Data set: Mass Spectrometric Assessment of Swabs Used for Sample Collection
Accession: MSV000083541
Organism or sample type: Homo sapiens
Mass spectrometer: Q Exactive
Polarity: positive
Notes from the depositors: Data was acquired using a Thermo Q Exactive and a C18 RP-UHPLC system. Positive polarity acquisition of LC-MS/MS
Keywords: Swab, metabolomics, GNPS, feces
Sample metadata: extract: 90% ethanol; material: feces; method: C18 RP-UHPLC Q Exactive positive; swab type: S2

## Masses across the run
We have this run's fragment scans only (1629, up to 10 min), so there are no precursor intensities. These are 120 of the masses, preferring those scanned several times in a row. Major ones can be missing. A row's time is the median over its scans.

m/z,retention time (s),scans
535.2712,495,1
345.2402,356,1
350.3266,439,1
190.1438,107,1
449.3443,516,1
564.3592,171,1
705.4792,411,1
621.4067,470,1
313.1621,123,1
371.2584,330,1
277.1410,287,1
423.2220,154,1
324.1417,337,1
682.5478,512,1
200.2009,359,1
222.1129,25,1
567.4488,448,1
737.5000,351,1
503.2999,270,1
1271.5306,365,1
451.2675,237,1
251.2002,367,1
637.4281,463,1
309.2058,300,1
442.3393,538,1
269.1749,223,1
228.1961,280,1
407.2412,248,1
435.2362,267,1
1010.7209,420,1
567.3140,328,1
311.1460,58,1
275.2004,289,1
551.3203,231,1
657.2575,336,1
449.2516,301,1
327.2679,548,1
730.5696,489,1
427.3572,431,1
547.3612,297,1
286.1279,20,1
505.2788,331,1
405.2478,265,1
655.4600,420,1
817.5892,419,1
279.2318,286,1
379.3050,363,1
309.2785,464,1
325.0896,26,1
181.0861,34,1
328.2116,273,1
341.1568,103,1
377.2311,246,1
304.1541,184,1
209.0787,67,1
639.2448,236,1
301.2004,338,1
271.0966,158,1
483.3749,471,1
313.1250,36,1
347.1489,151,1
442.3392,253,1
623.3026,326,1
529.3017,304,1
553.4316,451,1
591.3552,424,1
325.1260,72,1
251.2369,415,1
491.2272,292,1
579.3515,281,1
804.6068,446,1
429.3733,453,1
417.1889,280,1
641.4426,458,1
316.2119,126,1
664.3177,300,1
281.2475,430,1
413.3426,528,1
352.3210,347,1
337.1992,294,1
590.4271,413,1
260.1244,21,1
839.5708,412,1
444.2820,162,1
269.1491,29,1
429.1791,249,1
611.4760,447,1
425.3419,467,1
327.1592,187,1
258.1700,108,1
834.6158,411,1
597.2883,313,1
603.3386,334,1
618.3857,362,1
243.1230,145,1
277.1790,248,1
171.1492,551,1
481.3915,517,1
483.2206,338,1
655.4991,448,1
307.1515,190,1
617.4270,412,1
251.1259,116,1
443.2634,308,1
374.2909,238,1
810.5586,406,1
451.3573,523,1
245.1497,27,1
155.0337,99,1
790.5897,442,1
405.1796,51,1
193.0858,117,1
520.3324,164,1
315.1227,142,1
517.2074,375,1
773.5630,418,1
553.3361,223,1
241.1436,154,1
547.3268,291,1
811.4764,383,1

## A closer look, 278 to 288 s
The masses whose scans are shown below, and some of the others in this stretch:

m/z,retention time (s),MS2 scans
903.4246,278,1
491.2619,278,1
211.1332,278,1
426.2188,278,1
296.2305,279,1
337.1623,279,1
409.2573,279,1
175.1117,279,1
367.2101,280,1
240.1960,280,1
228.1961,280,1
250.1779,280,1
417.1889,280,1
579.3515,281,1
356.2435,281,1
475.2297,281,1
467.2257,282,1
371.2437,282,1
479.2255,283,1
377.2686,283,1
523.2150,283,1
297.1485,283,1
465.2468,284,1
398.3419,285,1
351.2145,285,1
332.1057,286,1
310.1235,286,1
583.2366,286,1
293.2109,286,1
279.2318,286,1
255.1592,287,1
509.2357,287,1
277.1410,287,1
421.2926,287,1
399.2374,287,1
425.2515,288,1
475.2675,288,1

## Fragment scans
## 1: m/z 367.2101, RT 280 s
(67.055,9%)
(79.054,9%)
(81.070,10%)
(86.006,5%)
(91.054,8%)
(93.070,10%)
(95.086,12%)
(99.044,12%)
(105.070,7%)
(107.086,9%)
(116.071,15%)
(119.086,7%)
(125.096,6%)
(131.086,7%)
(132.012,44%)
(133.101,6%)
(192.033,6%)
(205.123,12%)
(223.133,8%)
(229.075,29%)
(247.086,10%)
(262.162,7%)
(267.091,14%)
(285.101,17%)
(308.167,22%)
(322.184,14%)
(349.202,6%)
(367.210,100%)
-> Tentative composition C20H31O6+. This scan alone may not settle the call.

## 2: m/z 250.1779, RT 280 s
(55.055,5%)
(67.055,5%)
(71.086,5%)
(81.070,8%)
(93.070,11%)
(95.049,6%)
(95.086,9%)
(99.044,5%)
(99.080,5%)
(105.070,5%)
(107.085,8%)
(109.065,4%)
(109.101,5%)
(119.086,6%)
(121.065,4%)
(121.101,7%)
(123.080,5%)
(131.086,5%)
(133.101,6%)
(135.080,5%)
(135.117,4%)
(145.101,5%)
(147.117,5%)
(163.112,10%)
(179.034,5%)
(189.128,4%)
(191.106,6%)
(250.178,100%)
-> [M+Na]+ of C13H25NO2; a weak lead is 13-aminotridec-8-enoic acid, NCCCCC=CCCCCCCC(=O)O or something close to it. Another ion of the same compound would help confirm this.
Annotated peaks: 250.178 C13H25NNaO2+ (precursor); 163.112 C11H15O+; 147.117 C11H15+; 145.101 C11H13+; 135.117 C10H15+; 135.080 C9H11O+; 133.101 C10H13+; 131.086 C10H11+; 123.080 C8H11O+; 121.101 C9H13+; 121.065 C8H9O+; 119.086 C9H11+; 109.101 C8H13+; 109.065 C7H9O+; 107.085 C8H11+; 105.070 C8H9+; 99.080 C6H11O+; 99.044 C5H7O2+; 95.086 C7H11+; 95.049 C6H7O+; 93.070 C7H9+; 81.070 C6H9+; 71.086 C5H11+; 67.055 C5H7+; 55.055 C4H7+

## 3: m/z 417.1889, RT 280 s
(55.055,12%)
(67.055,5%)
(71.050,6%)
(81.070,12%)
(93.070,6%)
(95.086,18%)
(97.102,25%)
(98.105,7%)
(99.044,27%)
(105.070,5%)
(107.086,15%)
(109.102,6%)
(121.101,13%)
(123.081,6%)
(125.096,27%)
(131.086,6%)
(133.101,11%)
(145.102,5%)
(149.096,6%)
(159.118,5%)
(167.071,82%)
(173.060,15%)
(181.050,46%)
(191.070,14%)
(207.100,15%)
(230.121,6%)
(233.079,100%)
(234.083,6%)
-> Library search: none. Tentative formulas, best first: C21H30NaO7+, score 0.27. Low-mass fragments fit 145.102 C11H13+, 133.101 C10H13+, 131.086 C10H11+, 125.096 C8H13O+, 123.081 C8H11O+, 121.101 C9H13+, 109.102 C8H13+, 107.086 C8H11+, 105.070 C8H9+, 99.044 C5H7O2+, 97.102 C7H13+, 95.086 C7H11+, 93.070 C7H9+, 81.070 C6H9+, 71.050 C4H7O+, 67.055 C5H7+, 55.055 C4H7+.

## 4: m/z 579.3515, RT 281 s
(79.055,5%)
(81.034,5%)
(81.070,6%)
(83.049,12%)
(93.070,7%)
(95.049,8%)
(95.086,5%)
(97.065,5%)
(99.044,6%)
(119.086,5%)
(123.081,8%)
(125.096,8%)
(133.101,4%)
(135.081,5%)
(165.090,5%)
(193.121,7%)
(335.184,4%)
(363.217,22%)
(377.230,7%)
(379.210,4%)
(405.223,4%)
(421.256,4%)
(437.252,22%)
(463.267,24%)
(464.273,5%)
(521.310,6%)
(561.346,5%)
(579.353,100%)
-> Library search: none. No formula scored well. Low-mass fragments fit 135.081 C9H11O+, 133.101 C10H13+, 125.096 C8H13O+, 123.081 C8H11O+, 119.086 C9H11+, 99.044 C5H7O2+, 97.065 C6H9O+, 95.086 C7H11+, 95.049 C6H7O+, 93.070 C7H9+, 83.049 C5H7O+, 81.070 C6H9+, 81.034 C5H5O+, 79.055 C6H7+.

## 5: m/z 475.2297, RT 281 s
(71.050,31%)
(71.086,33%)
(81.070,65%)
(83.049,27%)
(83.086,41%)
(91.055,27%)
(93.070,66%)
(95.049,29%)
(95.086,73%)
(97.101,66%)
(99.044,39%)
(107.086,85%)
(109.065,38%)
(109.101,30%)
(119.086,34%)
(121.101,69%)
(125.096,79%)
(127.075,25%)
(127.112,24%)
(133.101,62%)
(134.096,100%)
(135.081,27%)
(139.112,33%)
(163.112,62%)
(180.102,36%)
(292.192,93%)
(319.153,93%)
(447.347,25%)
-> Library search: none. Tentative formulas, best first: C22H39N2O5S2+, score 0.11. Low-mass fragments fit 163.112 C11H15O+, 139.112 C9H15O+, 135.081 C9H11O+, 134.096 C9H12N+, 133.101 C10H13+, 127.112 C8H15O+, 127.075 C7H11O2+, 125.096 C8H13O+, 121.101 C9H13+, 119.086 C9H11+, 109.101 C8H13+, 109.065 C7H9O+, 107.086 C8H11+, 99.044 C5H7O2+, 97.101 C7H13+, 95.086 C7H11+, 95.049 C6H7O+, 93.070 C7H9+, 91.055 C7H7+, 83.086 C6H11+, 83.049 C5H7O+, 81.070 C6H9+, 71.086 C5H11+, 71.050 C4H7O+.

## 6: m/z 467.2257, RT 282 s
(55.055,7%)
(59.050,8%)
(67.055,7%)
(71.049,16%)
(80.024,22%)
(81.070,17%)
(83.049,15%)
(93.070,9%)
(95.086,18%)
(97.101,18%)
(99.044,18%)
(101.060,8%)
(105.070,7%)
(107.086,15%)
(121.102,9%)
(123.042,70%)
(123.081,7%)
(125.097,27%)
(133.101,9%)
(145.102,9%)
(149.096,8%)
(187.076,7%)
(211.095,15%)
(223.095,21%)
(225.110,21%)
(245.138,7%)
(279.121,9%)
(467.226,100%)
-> Tentative composition C22H36NaO9+. Another ion of the same compound would help confirm this.
Annotated peaks: 467.226 C22H36NaO9+ (precursor); 279.121 C13H20NaO5+; 245.138 C12H21O5+; 225.110 C10H18NaO4+; 223.095 C10H16NaO4+; 211.095 C9H16NaO4+; 187.076 C12H11O2+; 149.096 C10H13O+; 145.102 C11H13+; 133.101 C10H13+; 125.097 C8H13O+; 123.081 C8H11O+; 123.042 C5H8NaO2+; 121.102 C9H13+; 107.086 C8H11+; 105.070 C8H9+; 101.060 C5H9O2+; 99.044 C5H7O2+; 97.101 C7H13+; 95.086 C7H11+; 93.070 C7H9+; 83.049 C5H7O+; 81.070 C6H9+; 71.049 C4H7O+; 67.055 C5H7+; 59.050 C3H7O+; 55.055 C4H7+

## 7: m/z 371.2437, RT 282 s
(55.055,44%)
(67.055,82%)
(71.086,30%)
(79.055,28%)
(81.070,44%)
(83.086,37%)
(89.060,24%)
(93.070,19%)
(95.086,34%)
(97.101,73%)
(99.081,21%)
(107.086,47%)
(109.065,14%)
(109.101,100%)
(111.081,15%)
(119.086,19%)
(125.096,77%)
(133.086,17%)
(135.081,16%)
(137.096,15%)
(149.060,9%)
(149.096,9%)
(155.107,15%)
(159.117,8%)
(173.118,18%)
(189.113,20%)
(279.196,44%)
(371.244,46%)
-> C20H35O6+; most likely C20H34O6 as [M+H]+. No structure assigned.
Annotated peaks: 371.244 C20H35O6+ (precursor); 279.196 C17H27O3+ loss of C3H8O3; 189.113 C9H17O4+; 173.118 C9H17O3+; 159.117 C12H15+; 155.107 C9H15O2+; 149.096 C10H13O+; 149.060 C9H9O2+; 137.096 C9H13O+; 135.081 C9H11O+; 133.086 C6H13O3+; 125.096 C8H13O+; 119.086 C9H11+; 111.081 C7H11O+; 109.101 C8H13+; 109.065 C7H9O+; 107.086 C8H11+; 99.081 C6H11O+; 97.101 C7H13+; 95.086 C7H11+; 93.070 C7H9+; 89.060 C4H9O2+; 83.086 C6H11+; 81.070 C6H9+; 79.055 C6H7+; 71.086 C5H11+; 67.055 C5H7+; 55.055 C4H7+

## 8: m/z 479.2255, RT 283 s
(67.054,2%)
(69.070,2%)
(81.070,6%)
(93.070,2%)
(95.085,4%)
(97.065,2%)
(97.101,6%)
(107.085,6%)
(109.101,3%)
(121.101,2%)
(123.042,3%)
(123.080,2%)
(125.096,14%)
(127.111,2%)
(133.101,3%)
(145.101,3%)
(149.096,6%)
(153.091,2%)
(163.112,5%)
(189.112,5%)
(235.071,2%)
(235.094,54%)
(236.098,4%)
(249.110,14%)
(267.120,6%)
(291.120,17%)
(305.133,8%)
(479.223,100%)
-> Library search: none. No formula scored well. Low-mass fragments fit 145.101 C11H13+, 125.096 C8H13O+, 109.101 C8H13+, 107.085 C8H11+, 97.101 C7H13+, 95.085 C7H11+, 81.070 C6H9+.

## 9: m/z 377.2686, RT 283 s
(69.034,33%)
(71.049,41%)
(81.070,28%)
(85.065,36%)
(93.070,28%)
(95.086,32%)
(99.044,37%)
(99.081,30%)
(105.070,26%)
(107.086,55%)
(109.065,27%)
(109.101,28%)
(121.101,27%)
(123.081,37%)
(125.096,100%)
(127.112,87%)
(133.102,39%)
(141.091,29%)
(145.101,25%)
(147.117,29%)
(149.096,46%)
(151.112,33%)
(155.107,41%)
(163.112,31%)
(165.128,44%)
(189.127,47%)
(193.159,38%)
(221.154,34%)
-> Composition C23H37O4+; not identified further. Another ion of the same compound would help confirm this.
Annotated peaks: 221.154 C14H21O2+; 193.159 C13H21O+; 189.127 C13H17O+; 165.128 C11H17O+; 163.112 C11H15O+; 155.107 C9H15O2+; 151.112 C10H15O+; 149.096 C10H13O+; 147.117 C11H15+; 145.101 C11H13+; 141.091 C8H13O2+; 133.102 C10H13+; 127.112 C8H15O+; 125.096 C8H13O+; 123.081 C8H11O+; 121.101 C9H13+; 109.101 C8H13+; 109.065 C7H9O+; 107.086 C8H11+; 105.070 C8H9+; 99.081 C6H11O+; 99.044 C5H7O2+; 95.086 C7H11+; 93.070 C7H9+; 85.065 C5H9O+; 81.070 C6H9+; 71.049 C4H7O+; 69.034 C4H5O+

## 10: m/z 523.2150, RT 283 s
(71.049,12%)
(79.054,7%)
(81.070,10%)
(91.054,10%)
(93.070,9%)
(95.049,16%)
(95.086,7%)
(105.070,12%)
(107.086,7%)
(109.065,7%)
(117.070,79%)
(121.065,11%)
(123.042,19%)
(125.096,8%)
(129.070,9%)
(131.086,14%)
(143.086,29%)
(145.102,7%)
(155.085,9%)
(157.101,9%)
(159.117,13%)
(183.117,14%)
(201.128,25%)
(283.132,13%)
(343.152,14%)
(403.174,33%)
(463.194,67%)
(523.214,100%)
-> C24H36NaO11+; most likely C24H36O11 as [M+Na]+. No structure assigned.
Annotated peaks: 523.214 C24H36NaO11+ (precursor); 463.194 C22H32NaO9+ loss of C2H4O2; 343.152 C18H24NaO5+; 283.132 C16H20NaO3+; 201.128 C14H17O+; 183.117 C14H15+; 159.117 C12H15+; 157.101 C12H13+; 155.085 C12H11+; 145.102 C11H13+; 143.086 C11H11+; 131.086 C10H11+; 129.070 C10H9+; 125.096 C8H13O+; 123.042 C5H8NaO2+; 121.065 C8H9O+; 117.070 C9H9+; 109.065 C7H9O+; 107.086 C8H11+; 105.070 C8H9+; 95.086 C7H11+; 95.049 C6H7O+; 93.070 C7H9+; 91.054 C7H7+; 81.070 C6H9+; 79.054 C6H7+; 71.049 C4H7O+

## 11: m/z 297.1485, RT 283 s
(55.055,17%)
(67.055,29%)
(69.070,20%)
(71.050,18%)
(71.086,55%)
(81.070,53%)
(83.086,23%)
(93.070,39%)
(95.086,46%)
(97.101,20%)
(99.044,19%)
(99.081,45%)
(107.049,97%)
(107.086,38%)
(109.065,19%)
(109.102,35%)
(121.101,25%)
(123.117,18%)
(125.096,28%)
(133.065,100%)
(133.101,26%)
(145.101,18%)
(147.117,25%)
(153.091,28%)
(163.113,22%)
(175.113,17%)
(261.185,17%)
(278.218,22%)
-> Tentative composition C19H21O3+.
Annotated peaks: 175.113 C12H15O+; 163.113 C11H15O+; 153.091 C9H13O2+; 147.117 C11H15+; 145.101 C11H13+; 133.101 C10H13+; 133.065 C9H9O+; 125.096 C8H13O+; 123.117 C9H15+; 121.101 C9H13+; 109.102 C8H13+; 109.065 C7H9O+; 107.086 C8H11+; 107.049 C7H7O+; 99.081 C6H11O+; 99.044 C5H7O2+; 97.101 C7H13+; 95.086 C7H11+; 93.070 C7H9+; 83.086 C6H11+; 81.070 C6H9+; 71.086 C5H11+; 71.050 C4H7O+; 69.070 C5H9+; 67.055 C5H7+; 55.055 C4H7+

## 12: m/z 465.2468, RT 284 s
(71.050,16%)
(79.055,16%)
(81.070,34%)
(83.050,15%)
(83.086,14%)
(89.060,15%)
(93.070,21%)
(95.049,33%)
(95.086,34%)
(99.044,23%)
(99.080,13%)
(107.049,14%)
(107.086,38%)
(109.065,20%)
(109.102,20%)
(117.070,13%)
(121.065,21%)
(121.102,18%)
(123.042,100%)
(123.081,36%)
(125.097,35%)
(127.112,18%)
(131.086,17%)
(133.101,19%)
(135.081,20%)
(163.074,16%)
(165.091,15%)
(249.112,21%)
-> C23H38NaO8+; most likely C23H38O8 as [M+Na]+. No structure assigned. This scan alone may not settle the call.
Annotated peaks: 249.112 C14H17O4+; 165.091 C10H13O2+; 163.074 C8H12NaO2+; 135.081 C9H11O+; 133.101 C10H13+; 131.086 C10H11+; 127.112 C8H15O+; 125.097 C8H13O+; 123.081 C8H11O+; 123.042 C5H8NaO2+; 121.102 C9H13+; 121.065 C8H9O+; 117.070 C9H9+; 109.102 C8H13+; 109.065 C7H9O+; 107.086 C8H11+; 107.049 C7H7O+; 99.080 C6H11O+; 99.044 C5H7O2+; 95.086 C7H11+; 95.049 C6H7O+; 93.070 C7H9+; 89.060 C4H9O2+; 83.086 C6H11+; 83.050 C5H7O+; 81.070 C6H9+; 79.055 C6H7+; 71.050 C4H7O+

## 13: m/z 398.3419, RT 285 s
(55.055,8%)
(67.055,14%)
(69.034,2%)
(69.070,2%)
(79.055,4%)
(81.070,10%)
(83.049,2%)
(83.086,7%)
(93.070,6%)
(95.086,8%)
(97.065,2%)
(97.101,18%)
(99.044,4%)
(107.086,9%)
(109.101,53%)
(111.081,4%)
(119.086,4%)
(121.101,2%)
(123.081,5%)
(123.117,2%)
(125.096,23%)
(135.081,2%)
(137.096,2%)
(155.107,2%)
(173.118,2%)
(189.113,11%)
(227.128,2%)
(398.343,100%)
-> Tentative composition C27H44NO+.
Annotated peaks: 398.343 C27H44NO+ (precursor); 137.096 C9H13O+; 135.081 C9H11O+; 125.096 C8H13O+; 123.081 C8H11O+; 119.086 C9H11+; 111.081 C7H11O+; 109.101 C8H13+; 107.086 C8H11+; 97.101 C7H13+; 97.065 C6H9O+; 95.086 C7H11+; 93.070 C7H9+; 83.086 C6H11+; 81.070 C6H9+; 79.055 C6H7+; 67.055 C5H7+; 55.055 C4H7+

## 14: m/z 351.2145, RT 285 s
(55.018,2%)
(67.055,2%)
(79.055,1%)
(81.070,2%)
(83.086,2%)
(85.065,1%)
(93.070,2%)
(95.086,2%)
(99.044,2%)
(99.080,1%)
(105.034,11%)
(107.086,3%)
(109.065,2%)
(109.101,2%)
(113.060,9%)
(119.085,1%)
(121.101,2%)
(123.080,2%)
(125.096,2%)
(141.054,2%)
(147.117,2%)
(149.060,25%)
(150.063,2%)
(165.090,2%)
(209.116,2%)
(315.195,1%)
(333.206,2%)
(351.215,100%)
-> C18H32NaO5+; most likely C18H32O5 as [M+Na]+. No structure assigned. Another ion of the same compound would help confirm this.
Annotated peaks: 351.215 C18H32NaO5+ (precursor); 333.206 C18H30NaO4+ loss of H2O; 209.116 C10H18NaO3+; 165.090 C8H14NaO2+; 149.060 C9H9O2+; 147.117 C11H15+; 141.054 C7H9O3+; 125.096 C8H13O+; 123.080 C8H11O+; 121.101 C9H13+; 119.085 C9H11+; 113.060 C6H9O2+; 109.101 C8H13+; 109.065 C7H9O+; 107.086 C8H11+; 105.034 C7H5O+; 99.080 C6H11O+; 99.044 C5H7O2+; 95.086 C7H11+; 93.070 C7H9+; 85.065 C5H9O+; 83.086 C6H11+; 81.070 C6H9+; 79.055 C6H7+; 67.055 C5H7+; 55.018 C3H3O+

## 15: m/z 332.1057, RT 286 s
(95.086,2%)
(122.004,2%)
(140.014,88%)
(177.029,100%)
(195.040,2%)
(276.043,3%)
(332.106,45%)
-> Tentative composition C12H24NNaO4PS+.
Annotated peaks: 332.106 C12H24NNaO4PS+ (precursor); 177.029 C4H11NaO4P+

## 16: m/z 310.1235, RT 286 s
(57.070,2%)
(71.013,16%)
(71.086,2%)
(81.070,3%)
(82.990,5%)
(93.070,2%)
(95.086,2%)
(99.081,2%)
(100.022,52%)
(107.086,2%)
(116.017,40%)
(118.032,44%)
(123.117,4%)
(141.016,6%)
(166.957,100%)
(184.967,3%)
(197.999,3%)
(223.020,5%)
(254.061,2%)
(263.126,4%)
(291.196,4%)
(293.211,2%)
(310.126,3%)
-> C12H25NO4PS+; most likely C12H24NO4PS as [M+H]+. No structure assigned. This scan alone may not settle the call.
Annotated peaks: 310.126 C12H25NO4PS+ (precursor); 223.020 C7H12O4PS+ loss of C5H13N; 166.957 C3H4O4PS+; 123.117 C9H15+; 118.032 C4H8NOS+; 116.017 C4H6NOS+; 100.022 C4H6NS+; 82.990 H4O3P+

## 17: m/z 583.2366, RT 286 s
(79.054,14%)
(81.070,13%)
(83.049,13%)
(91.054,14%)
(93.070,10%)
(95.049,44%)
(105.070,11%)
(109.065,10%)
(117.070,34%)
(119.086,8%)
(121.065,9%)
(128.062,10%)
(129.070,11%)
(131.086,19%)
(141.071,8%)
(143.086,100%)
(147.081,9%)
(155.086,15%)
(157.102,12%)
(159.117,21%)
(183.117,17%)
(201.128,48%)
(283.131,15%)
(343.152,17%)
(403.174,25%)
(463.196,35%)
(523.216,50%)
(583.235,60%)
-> Tentative composition C26H40NaO13+.
Annotated peaks: 583.235 C26H40NaO13+ (precursor); 523.216 C24H36NaO11+ loss of C2H4O2; 403.174 C20H28NaO7+; 343.152 C18H24NaO5+; 283.131 C16H20NaO3+; 201.128 C14H17O+; 183.117 C14H15+; 159.117 C12H15+; 157.102 C12H13+; 155.086 C12H11+; 147.081 C10H11O+; 143.086 C11H11+; 141.071 C11H9+; 131.086 C10H11+; 129.070 C10H9+; 128.062 C10H8+•; 121.065 C8H9O+; 119.086 C9H11+; 117.070 C9H9+; 109.065 C7H9O+; 105.070 C8H9+; 95.049 C6H7O+; 93.070 C7H9+; 91.054 C7H7+; 83.049 C5H7O+; 81.070 C6H9+; 79.054 C6H7+

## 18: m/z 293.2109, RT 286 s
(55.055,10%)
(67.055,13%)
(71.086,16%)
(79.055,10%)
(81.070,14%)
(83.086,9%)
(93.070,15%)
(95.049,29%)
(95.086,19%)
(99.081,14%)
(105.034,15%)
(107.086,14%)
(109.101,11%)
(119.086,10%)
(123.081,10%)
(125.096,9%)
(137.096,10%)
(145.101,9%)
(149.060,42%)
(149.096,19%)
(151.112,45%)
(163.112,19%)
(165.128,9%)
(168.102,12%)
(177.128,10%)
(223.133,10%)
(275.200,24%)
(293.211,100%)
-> Composition C18H29O3+; not identified further.
Annotated peaks: 293.211 C18H29O3+ (precursor); 275.200 C18H27O2+ loss of H2O; 223.133 C13H19O3+ loss of C5H10; 177.128 C12H17O+; 165.128 C11H17O+; 163.112 C11H15O+; 151.112 C10H15O+; 149.096 C10H13O+; 149.060 C9H9O2+; 145.101 C11H13+; 137.096 C9H13O+; 125.096 C8H13O+; 123.081 C8H11O+; 119.086 C9H11+; 109.101 C8H13+; 107.086 C8H11+; 105.034 C7H5O+; 99.081 C6H11O+; 95.086 C7H11+; 95.049 C6H7O+; 93.070 C7H9+; 83.086 C6H11+; 81.070 C6H9+; 79.055 C6H7+; 71.086 C5H11+; 67.055 C5H7+; 55.055 C4H7+

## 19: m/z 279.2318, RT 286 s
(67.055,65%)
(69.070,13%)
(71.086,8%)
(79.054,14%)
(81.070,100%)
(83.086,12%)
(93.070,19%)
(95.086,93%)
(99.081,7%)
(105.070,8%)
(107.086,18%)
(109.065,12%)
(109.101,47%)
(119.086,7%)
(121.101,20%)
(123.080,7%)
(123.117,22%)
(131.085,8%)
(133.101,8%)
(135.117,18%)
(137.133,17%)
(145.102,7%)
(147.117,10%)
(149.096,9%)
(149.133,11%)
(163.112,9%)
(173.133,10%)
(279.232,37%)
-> Composition C18H31O2+; not identified further.
Annotated peaks: 279.232 C18H31O2+ (precursor); 163.112 C11H15O+; 149.133 C11H17+; 149.096 C10H13O+; 147.117 C11H15+; 145.102 C11H13+; 137.133 C10H17+; 135.117 C10H15+; 133.101 C10H13+; 131.085 C10H11+; 123.117 C9H15+; 123.080 C8H11O+; 121.101 C9H13+; 119.086 C9H11+; 109.101 C8H13+; 109.065 C7H9O+; 107.086 C8H11+; 105.070 C8H9+; 99.081 C6H11O+; 95.086 C7H11+; 93.070 C7H9+; 83.086 C6H11+; 81.070 C6H9+; 79.054 C6H7+; 71.086 C5H11+; 69.070 C5H9+; 67.055 C5H7+

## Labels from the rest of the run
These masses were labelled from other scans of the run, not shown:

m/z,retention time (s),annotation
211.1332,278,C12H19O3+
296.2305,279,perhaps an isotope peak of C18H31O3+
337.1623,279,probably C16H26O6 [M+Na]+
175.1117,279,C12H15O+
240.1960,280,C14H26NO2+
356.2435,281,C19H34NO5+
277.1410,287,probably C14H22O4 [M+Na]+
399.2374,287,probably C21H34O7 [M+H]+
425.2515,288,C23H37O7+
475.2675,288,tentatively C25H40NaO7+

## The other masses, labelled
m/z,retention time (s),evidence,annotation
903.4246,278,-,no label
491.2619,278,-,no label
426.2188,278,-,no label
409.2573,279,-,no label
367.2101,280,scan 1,tentatively C20H31O6+
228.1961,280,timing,probably [M+H]+ of the molecule that gives 250.1779 (tentatively 13-aminotridec-8-enoic acid or an isomer)
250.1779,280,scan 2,"tentatively 13-aminotridec-8-enoic acid or an isomer, C13H25NO2 [M+Na]+"
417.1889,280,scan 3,no label
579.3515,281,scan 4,no label
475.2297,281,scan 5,no label
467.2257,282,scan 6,tentatively C22H36NaO9+
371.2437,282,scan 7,probably C20H34O6 [M+H]+
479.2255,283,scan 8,no label
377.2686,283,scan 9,probably C23H37O4+
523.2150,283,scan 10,probably C24H36O11 [M+Na]+
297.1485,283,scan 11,tentatively C19H21O3+
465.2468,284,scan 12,probably C23H38O8 [M+Na]+
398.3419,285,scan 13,tentatively C27H44NO+
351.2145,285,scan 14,probably C18H32O5 [M+Na]+
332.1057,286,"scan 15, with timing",probably [M+Na]+ of the molecule that gives 310.1235 (C12H24NO4PS)
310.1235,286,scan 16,probably C12H24NO4PS [M+H]+
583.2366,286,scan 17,tentatively C26H40NaO13+
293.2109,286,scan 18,C18H29O3+
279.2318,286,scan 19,C18H31O2+
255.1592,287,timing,probably [M+H]+ of the molecule that gives 277.1410 (C14H22O4)
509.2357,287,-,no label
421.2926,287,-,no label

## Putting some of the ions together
- At 280 s, 2 masses probably come from one molecule, tentatively 13-aminotridec-8-enoic acid or an isomer (C13H25NO2): 250.1779 [M+Na]+ and 228.1961 [M+H]+.
- At 286 s, 2 masses probably come from one molecule, C12H24NO4PS: 310.1235 [M+H]+ and 332.1057 [M+Na]+.
- At 287 s, 2 masses probably come from one molecule, C14H22O4: 277.1410 [M+Na]+ and 255.1592 [M+H]+.